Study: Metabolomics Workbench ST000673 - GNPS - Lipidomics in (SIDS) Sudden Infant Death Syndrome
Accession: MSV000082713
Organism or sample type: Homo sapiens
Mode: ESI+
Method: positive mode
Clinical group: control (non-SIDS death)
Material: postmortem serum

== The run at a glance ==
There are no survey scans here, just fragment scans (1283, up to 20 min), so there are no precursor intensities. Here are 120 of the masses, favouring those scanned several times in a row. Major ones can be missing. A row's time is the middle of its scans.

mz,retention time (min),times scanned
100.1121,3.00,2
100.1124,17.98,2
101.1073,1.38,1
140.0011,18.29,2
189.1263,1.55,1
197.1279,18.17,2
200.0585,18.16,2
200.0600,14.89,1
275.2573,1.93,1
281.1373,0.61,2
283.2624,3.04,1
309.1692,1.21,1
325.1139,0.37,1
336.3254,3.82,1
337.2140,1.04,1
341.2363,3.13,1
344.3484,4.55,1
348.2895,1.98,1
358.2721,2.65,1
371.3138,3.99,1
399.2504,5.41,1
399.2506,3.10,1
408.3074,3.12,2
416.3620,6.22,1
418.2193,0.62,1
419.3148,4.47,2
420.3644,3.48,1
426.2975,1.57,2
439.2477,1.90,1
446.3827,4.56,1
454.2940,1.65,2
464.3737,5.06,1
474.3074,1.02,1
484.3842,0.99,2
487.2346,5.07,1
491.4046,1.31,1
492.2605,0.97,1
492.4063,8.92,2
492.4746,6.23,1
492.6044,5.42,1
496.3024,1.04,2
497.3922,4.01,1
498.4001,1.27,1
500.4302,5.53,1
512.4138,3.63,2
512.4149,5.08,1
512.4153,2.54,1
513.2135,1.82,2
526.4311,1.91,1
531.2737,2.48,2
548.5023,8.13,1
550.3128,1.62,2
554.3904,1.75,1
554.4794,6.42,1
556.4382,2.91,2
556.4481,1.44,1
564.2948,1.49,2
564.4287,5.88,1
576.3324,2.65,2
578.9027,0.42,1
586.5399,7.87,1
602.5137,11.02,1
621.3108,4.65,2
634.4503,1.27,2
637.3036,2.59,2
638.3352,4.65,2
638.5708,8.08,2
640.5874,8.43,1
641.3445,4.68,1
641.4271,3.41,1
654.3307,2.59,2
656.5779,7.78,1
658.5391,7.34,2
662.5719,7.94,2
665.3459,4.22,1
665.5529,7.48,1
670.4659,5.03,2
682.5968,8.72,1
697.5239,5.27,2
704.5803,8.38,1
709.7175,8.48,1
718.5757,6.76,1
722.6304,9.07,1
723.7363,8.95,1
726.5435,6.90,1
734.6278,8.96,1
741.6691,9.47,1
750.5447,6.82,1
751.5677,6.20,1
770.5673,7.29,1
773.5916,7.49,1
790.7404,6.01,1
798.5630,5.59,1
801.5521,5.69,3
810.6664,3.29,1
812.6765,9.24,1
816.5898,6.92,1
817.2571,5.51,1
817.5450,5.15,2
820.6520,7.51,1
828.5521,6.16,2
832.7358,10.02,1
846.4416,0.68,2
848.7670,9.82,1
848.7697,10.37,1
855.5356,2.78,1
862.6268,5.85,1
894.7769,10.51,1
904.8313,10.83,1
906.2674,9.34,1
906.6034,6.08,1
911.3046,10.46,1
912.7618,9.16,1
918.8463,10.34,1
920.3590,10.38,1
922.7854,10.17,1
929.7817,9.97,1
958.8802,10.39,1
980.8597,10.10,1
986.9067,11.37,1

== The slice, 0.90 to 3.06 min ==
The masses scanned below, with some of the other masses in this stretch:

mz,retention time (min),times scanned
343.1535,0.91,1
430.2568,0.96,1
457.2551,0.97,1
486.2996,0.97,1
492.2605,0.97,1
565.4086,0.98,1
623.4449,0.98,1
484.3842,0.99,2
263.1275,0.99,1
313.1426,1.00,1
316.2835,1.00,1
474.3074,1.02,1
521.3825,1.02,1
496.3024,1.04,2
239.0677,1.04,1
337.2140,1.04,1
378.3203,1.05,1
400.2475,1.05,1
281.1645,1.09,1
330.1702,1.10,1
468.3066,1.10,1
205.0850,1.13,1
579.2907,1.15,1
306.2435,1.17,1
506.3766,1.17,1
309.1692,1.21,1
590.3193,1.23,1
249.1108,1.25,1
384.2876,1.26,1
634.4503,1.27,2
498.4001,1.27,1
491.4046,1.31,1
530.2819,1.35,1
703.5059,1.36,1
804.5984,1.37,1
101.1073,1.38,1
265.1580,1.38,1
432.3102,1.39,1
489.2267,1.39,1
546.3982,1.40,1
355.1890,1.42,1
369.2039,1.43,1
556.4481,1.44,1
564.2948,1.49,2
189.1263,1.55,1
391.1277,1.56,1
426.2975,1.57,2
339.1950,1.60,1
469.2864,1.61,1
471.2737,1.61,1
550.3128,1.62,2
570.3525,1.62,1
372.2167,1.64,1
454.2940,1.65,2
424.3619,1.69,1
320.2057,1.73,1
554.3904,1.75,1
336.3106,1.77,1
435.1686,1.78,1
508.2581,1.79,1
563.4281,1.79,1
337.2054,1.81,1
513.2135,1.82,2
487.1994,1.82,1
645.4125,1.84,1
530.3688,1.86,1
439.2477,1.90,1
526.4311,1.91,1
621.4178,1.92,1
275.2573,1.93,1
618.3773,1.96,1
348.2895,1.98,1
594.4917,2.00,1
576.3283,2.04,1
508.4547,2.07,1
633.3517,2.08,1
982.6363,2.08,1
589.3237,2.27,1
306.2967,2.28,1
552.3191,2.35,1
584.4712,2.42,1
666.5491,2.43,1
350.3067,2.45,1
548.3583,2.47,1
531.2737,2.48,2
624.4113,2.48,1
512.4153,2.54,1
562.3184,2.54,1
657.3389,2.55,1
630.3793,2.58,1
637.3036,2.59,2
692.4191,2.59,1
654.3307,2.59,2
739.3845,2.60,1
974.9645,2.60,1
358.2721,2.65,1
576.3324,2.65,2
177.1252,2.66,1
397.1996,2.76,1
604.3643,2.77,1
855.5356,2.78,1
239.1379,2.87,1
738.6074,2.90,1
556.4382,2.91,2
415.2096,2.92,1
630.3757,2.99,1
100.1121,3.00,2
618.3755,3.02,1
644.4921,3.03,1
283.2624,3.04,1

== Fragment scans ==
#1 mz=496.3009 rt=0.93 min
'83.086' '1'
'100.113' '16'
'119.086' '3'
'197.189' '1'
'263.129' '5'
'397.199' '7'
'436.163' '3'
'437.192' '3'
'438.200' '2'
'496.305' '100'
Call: Low-mass fragments fit 119.086 C9H11+, 100.113 C6H14N+, 83.086 C6H11+. Candidate ion formulas, none certain: C23H47NO8P+, score 0.12.

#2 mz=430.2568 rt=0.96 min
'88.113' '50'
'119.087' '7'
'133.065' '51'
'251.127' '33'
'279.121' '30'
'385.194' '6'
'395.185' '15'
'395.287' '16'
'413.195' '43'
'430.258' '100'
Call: Low-mass fragments fit 88.113 C5H14N+.

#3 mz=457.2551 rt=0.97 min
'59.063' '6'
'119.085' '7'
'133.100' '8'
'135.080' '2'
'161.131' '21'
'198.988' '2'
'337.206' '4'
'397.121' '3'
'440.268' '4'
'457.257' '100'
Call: Low-mass fragments fit 119.085 C9H11+.

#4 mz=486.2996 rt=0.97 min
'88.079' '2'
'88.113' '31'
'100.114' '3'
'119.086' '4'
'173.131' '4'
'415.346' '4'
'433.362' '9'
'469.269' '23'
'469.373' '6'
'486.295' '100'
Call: Low-mass fragments fit 119.086 C9H11+, 88.113 C5H14N+.

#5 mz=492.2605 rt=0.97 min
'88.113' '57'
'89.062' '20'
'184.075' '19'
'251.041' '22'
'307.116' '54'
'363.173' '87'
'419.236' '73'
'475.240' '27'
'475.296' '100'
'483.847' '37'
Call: Low-mass fragments fit 88.113 C5H14N+.

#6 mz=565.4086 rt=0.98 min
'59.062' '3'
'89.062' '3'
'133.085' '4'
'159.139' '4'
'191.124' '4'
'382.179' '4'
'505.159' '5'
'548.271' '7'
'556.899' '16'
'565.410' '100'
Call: Low-mass fragments fit 159.139 C9H19O2+.

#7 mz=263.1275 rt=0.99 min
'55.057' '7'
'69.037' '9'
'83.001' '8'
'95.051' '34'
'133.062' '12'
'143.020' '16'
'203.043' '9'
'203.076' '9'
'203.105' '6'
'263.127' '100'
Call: The ion is C15H19O4+. A better scan would help confirm this.

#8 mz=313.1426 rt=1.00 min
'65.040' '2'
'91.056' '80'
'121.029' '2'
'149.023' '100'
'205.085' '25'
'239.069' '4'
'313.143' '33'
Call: Likely Benzyl butyl phthalate, CCCCOC(=O)c1ccccc1C(=O)OCc1ccccc1 or a close isomer (C19H20O4, [M+H]+). Confidence 0.81. Class: Benzene and substituted derivatives.
Candidates for C19H20O4 [M+H]+, with the chance of each: Benzyl butyl phthalate, CCCCOC(=O)c1ccccc1C(=O)OCc1ccccc1 (0.45); something else (0.55)
Annotated peaks: 149.023: C8H5O3+; 205.085: C12H13O3+; 313.143: C19H21O4+ (precursor)

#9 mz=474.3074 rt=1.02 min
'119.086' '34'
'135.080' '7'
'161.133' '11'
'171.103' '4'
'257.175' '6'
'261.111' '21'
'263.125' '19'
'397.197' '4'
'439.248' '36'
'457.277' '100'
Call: Low-mass fragments fit 161.133 C12H17+, 119.086 C9H11+.

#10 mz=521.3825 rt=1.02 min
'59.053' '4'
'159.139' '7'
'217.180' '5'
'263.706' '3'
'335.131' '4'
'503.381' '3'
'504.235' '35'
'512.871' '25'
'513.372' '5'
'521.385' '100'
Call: Low-mass fragments fit 159.139 C9H19O2+.

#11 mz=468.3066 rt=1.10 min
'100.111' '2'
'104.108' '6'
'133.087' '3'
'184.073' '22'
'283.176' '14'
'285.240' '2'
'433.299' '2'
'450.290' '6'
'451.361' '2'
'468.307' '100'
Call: Tentative composition C22H47NO7P+. This ion alone may not settle the call.

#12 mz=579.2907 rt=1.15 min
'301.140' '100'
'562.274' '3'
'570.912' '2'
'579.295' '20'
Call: Tentative composition C32H44NaO8+. Confidence 0.55.
Annotated peaks: 301.140: C16H22NaO4+; 579.295: C32H44NaO8+ (precursor)

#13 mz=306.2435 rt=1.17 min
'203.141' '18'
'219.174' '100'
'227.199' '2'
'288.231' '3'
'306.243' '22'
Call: The ion is C19H32NO2+. Confidence 0.98. Class: Benzene and substituted derivatives. A better scan would help confirm this.
Annotated peaks: 219.174: C15H23O+ (loss of C4H9NO); 306.243: C19H32NO2+ (precursor)

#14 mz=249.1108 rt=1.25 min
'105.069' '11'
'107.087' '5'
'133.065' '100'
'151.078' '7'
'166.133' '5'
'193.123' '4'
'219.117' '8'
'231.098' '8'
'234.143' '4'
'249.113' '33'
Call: Tentative composition C14H17O4+. The call may need more than this one scan. Confidence 0.54.
Annotated peaks: 133.065: C9H9O+; 193.123: C12H17O2+ (loss of C2O2); 249.113: C14H17O4+ (precursor)

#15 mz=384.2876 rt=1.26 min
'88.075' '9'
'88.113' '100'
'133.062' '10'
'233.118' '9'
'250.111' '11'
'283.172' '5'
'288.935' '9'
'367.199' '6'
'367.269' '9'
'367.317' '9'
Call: Low-mass fragments fit 88.113 C5H14N+, 88.075 C4H10NO+. Candidate ion formulas, none certain: C25H38NO2+, score 0.10.

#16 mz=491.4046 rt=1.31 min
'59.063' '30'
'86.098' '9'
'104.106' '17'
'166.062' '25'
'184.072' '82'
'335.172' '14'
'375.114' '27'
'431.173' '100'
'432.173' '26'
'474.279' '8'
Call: Low-mass fragments fit 104.106 C5H14NO+. Often a marker: 104.106 (choline); isomers are possible.

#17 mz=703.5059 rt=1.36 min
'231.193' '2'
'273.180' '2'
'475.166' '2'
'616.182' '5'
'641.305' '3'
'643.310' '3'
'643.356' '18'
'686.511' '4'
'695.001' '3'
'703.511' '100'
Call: No confident match or formula.

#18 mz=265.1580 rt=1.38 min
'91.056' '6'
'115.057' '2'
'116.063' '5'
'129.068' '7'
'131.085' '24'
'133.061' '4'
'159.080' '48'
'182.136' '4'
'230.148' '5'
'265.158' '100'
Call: Candidate ion formulas, none certain: C19H21O+, score 0.78. Under C19H21O+: assigned ions: 159.080 C11H11O+, 131.085 C10H11+.

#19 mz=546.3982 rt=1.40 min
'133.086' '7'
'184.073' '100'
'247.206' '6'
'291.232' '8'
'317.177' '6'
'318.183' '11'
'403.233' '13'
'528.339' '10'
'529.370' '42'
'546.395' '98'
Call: Precursor loses NH3 to 529.370.

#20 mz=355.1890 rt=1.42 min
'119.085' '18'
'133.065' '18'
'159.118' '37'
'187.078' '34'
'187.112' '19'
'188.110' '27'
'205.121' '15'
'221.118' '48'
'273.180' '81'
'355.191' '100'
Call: Low-mass fragments fit 159.118 C12H15+, 119.085 C9H11+.

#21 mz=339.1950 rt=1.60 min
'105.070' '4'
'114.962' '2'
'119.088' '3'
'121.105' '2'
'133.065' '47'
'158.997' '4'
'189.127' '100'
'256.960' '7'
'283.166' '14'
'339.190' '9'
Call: Candidate ion formulas, none certain: C22H27O3+, score 0.81. Under C22H27O3+: fragment formulas: 189.127 C13H17O+, 133.065 C9H9O+.

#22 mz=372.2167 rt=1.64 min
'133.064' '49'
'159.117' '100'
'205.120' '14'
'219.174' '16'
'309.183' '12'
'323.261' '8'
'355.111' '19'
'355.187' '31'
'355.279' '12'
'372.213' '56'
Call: Low-mass fragments fit 159.117 C12H15+.

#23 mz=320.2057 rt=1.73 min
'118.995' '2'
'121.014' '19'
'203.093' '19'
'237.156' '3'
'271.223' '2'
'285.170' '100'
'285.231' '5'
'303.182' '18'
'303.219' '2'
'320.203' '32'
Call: Precursor loses H2O + NH3 to 285.170. Candidate ion formulas, none certain: C15H30NO6+, score 0.86. Under C15H30NO6+: fragments: 303.182 C15H27O6+, 285.170 C15H25O5+, 121.014 C3H5O5+.

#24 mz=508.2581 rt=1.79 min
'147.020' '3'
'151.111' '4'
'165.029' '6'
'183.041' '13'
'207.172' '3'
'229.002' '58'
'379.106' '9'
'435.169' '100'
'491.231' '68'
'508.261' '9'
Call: Tentative composition C23H44NO7P2+. Confidence 0.57.
Annotated peaks: 229.002: C5H11O6P2+; 379.106: C15H25O7P2+; 435.169: C19H33O7P2+ (loss of C4H11N); 491.231: C23H41O7P2+ (loss of NH3); 508.261: C23H44NO7P2+ (precursor)

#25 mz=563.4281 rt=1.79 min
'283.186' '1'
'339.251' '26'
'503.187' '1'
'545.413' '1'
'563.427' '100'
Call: Tentative composition C32H60NaO6+. This ion alone may not settle the call. Confidence 0.86.
Annotated peaks: 339.251: C18H36NaO4+; 563.427: C32H60NaO6+ (precursor)

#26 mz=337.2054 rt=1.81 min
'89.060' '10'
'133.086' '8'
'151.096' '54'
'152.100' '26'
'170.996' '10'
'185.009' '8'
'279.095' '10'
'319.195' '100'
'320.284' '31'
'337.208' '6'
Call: Precursor loses H2O to 319.195. Low-mass fragments fit 133.086 C6H13O3+, 89.060 C4H9O2+.

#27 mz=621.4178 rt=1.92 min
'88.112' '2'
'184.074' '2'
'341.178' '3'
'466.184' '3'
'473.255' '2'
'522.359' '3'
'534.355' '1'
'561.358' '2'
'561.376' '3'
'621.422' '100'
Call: Low-mass fragments fit 88.112 C5H14N+.

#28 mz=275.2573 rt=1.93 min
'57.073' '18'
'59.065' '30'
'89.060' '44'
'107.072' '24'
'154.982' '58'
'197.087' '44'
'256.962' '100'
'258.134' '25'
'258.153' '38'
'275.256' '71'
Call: Tentative composition C16H35O3+. The call may need more than this one scan.

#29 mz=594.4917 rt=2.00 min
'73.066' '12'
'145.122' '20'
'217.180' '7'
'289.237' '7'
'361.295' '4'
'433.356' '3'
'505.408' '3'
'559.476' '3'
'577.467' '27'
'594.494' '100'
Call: Ion C32H68NO8+, likely [M+NH4]+ of C32H64O8; structure open. Confidence 0.75.
Candidates for C32H64O8 [M+NH4]+, with the chance of each: 1,6,11,16,21,26,31,36-octaoxacyclotetracontane, C1CCOCCCCOCCCCOCCCCOCCCCOCCCCOCCCCOCCCCOC1 (0.49); something else (0.51)
Annotated peaks: 145.122: C8H17O2+; 217.180: C12H25O3+; 289.237: C16H33O4+; 361.295: C20H41O5+; 505.408: C28H57O7+ (loss of C4H11NO); 577.467: C32H65O8+ (loss of NH3); 594.494: C32H68NO8+ (precursor)

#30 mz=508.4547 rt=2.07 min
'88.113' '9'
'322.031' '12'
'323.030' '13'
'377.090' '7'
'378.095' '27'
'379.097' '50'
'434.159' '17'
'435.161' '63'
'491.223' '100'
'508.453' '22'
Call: Low-mass fragments fit 88.113 C5H14N+.

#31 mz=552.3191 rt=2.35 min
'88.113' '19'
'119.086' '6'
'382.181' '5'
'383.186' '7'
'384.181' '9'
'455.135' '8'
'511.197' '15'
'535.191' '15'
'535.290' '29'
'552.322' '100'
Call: Low-mass fragments fit 119.086 C9H11+, 88.113 C5H14N+.

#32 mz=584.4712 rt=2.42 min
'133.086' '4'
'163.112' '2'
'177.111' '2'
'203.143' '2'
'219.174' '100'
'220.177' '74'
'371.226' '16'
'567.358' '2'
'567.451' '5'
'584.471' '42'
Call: Likely CCCCCCCCCCCCCCOCCOCCOCCOCCOCCOCCOCCOCCO or a close isomer (C30H62O9, [M+NH4]+). Confidence 0.72. Class: Organooxygen compounds.
Annotated peaks: 133.086: C6H13O3+; 219.174: C15H23O+; 371.226: C16H35O9+; 584.471: C30H66NO9+ (precursor)

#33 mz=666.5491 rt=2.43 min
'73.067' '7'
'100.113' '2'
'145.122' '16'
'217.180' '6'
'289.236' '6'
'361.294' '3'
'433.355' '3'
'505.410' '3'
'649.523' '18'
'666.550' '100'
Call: Ion C36H76NO9+, likely [M+NH4]+ of C36H72O9; structure open. Confidence 0.80.
Candidates for C36H72O9 [M+NH4]+, with the chance of each: 1,6,11,16,21,26,31,36,41-nonaoxacyclopentatetracontane, C1CCOCCCCOCCCCOCCCCOCCCCOCCCCOCCCCOCCCCOCCCCOC1 (0.47); CCC1COC(CC)COC(CC)COC(CC)COC(CC)COC(CC)COC(CC)COC(CC)COC(CC)CO1 (in silico) (0.03); something else (0.50)
Annotated peaks: 145.122: C8H17O2+; 217.180: C12H25O3+; 289.236: C16H33O4+; 361.294: C20H41O5+; 433.355: C24H49O6+; 505.410: C28H57O7+; 649.523: C36H73O9+ (loss of NH3); 666.550: C36H76NO9+ (precursor)

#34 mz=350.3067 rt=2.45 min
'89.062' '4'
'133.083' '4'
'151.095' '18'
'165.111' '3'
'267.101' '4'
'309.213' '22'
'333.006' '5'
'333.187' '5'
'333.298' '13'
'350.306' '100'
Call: Tentative composition C22H40NO2+. A better scan would help confirm this.

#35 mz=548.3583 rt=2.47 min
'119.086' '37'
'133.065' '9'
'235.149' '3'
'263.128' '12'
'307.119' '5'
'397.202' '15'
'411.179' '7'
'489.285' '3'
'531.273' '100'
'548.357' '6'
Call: Tentative composition C26H54NNaO7P+. What was isolated is the M+2 isotope of that ion.

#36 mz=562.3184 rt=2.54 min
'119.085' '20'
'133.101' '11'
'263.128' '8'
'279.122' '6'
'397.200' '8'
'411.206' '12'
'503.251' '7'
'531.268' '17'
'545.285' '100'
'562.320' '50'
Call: Low-mass fragments fit 133.101 C10H13+, 119.085 C9H11+.

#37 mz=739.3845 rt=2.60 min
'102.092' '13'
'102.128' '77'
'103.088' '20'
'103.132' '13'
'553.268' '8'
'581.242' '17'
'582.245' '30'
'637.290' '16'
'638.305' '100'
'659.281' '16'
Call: Low-mass fragments fit 102.128 C6H16N+, 102.092 C5H12NO+.

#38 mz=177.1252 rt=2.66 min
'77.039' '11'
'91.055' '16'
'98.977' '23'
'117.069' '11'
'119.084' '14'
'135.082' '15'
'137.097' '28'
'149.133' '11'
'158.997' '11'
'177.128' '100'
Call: Unassigned.

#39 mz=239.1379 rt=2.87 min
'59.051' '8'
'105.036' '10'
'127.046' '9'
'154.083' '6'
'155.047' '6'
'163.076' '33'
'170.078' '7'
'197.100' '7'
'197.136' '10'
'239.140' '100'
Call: Unknown.

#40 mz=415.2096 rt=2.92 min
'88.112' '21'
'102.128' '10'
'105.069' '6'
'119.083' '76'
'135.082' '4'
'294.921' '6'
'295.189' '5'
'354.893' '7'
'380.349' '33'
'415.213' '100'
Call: Low-mass fragments fit 105.069 C8H9+, 102.128 C6H16N+, 88.112 C5H14N+.

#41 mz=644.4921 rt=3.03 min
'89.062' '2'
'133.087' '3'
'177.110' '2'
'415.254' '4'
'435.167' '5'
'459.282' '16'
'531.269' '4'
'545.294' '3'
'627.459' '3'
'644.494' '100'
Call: Ion C32H70NO11+, likely [M+NH4]+ of C32H66O11; structure open. Confidence 0.76.
Candidates for C32H66O11 [M+NH4]+, with the chance of each: CCCCCCCCCCCCOCCOCCOCCOCCOCCOCCOCCOCCOCCOCCO (0.45); something else (0.55)
Annotated peaks: 133.087: C6H13O3+; 415.254: C18H39O10+; 459.282: C20H43O11+; 644.494: C32H70NO11+ (precursor)

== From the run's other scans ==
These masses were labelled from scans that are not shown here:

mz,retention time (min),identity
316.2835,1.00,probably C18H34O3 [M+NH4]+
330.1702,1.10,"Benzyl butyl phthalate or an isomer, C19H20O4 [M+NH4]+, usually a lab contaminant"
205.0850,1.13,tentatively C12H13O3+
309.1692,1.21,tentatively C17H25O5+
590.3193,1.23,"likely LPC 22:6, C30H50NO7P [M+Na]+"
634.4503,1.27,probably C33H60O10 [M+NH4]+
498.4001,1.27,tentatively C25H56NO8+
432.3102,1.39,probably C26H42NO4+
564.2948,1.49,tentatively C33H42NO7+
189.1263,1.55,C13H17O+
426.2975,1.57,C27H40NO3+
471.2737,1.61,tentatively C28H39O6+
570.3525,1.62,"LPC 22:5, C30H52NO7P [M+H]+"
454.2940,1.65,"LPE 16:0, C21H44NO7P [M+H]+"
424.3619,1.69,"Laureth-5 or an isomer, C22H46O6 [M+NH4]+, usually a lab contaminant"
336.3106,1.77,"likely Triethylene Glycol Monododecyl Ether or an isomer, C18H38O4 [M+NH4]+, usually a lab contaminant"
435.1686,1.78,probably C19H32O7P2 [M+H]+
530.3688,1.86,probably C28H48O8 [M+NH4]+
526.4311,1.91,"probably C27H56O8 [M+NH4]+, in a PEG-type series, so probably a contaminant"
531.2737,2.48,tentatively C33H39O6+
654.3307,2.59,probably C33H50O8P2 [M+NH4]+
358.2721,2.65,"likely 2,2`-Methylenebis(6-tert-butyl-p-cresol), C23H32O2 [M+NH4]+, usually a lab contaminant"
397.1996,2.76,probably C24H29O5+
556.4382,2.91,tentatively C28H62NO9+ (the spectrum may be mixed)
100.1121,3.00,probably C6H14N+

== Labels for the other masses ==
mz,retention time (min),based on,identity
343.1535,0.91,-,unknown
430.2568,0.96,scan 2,unknown
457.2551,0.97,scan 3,unknown
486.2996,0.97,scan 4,unknown
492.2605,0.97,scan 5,unknown
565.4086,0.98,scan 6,unknown
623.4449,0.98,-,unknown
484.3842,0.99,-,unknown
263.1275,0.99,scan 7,probably C15H19O4+
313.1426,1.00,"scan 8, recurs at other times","likely Benzyl butyl phthalate or an isomer, C19H20O4 [M+H]+, usually a lab contaminant (perhaps background, or a peak's tail)"
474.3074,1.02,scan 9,unknown
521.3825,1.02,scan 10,unknown
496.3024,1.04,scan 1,unknown
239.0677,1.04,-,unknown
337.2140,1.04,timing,probably [M+K]+ of the molecule that gives 316.2835 (C18H34O3)
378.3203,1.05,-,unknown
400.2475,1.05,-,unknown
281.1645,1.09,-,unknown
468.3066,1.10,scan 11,tentatively C22H47NO7P+
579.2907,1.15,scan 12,tentatively C32H44NaO8+
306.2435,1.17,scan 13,probably C19H32NO2+
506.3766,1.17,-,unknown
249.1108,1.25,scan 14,tentatively C14H17O4+
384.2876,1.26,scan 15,unknown
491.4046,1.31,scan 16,unknown
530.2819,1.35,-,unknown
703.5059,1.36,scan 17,unknown
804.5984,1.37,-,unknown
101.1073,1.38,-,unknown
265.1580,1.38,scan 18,unknown
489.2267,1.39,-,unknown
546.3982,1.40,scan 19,unknown
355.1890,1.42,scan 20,unknown
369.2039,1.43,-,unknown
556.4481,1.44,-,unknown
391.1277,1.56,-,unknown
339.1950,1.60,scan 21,unknown
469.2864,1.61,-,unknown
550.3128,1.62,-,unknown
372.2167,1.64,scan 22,unknown
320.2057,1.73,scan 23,unknown
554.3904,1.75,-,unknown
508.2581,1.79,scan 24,tentatively C23H44NO7P2+
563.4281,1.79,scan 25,tentatively C32H60NaO6+
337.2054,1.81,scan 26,unknown
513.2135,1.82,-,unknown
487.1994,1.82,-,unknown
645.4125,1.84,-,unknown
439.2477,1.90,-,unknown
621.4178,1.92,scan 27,unknown
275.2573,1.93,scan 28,tentatively C16H35O3+
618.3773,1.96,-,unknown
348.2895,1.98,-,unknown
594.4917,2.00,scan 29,probably C32H64O8 [M+NH4]+
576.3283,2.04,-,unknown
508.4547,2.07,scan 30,unknown
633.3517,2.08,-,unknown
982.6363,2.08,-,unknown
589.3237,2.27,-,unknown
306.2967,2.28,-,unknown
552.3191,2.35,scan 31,unknown
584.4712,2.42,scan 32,"likely CCCCCCCCCCCCCCOCCOCCOCCOCCOCCOCCOCCOCCO or an isomer, C30H62O9 [M+NH4]+, usually a lab contaminant"
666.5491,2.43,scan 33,probably C36H72O9 [M+NH4]+
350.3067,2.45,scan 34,tentatively C22H40NO2+
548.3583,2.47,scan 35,perhaps an isotope peak of C26H54NNaO7P+
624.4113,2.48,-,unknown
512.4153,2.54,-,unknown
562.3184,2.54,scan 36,unknown
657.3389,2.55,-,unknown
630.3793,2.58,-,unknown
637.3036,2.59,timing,probably [M+H]+ of the molecule that gives 654.3307 (C33H50O8P2)
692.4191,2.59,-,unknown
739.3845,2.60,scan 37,unknown
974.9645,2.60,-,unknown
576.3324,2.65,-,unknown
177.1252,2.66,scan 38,unknown
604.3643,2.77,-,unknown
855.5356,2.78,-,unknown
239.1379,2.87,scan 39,unknown
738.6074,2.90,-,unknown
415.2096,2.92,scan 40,unknown
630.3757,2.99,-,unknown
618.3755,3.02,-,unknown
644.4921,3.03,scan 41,probably C32H66O11 [M+NH4]+
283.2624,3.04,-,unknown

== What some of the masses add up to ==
- At 1.00 min, 2 masses probably come from one molecule, C18H34O3: 316.2835 [M+NH4]+ and 337.2140 [M+K]+.
- At 2.59 min, 2 masses probably come from one molecule, C33H50O8P2: 654.3307 [M+NH4]+ and 637.3036 [M+H]+.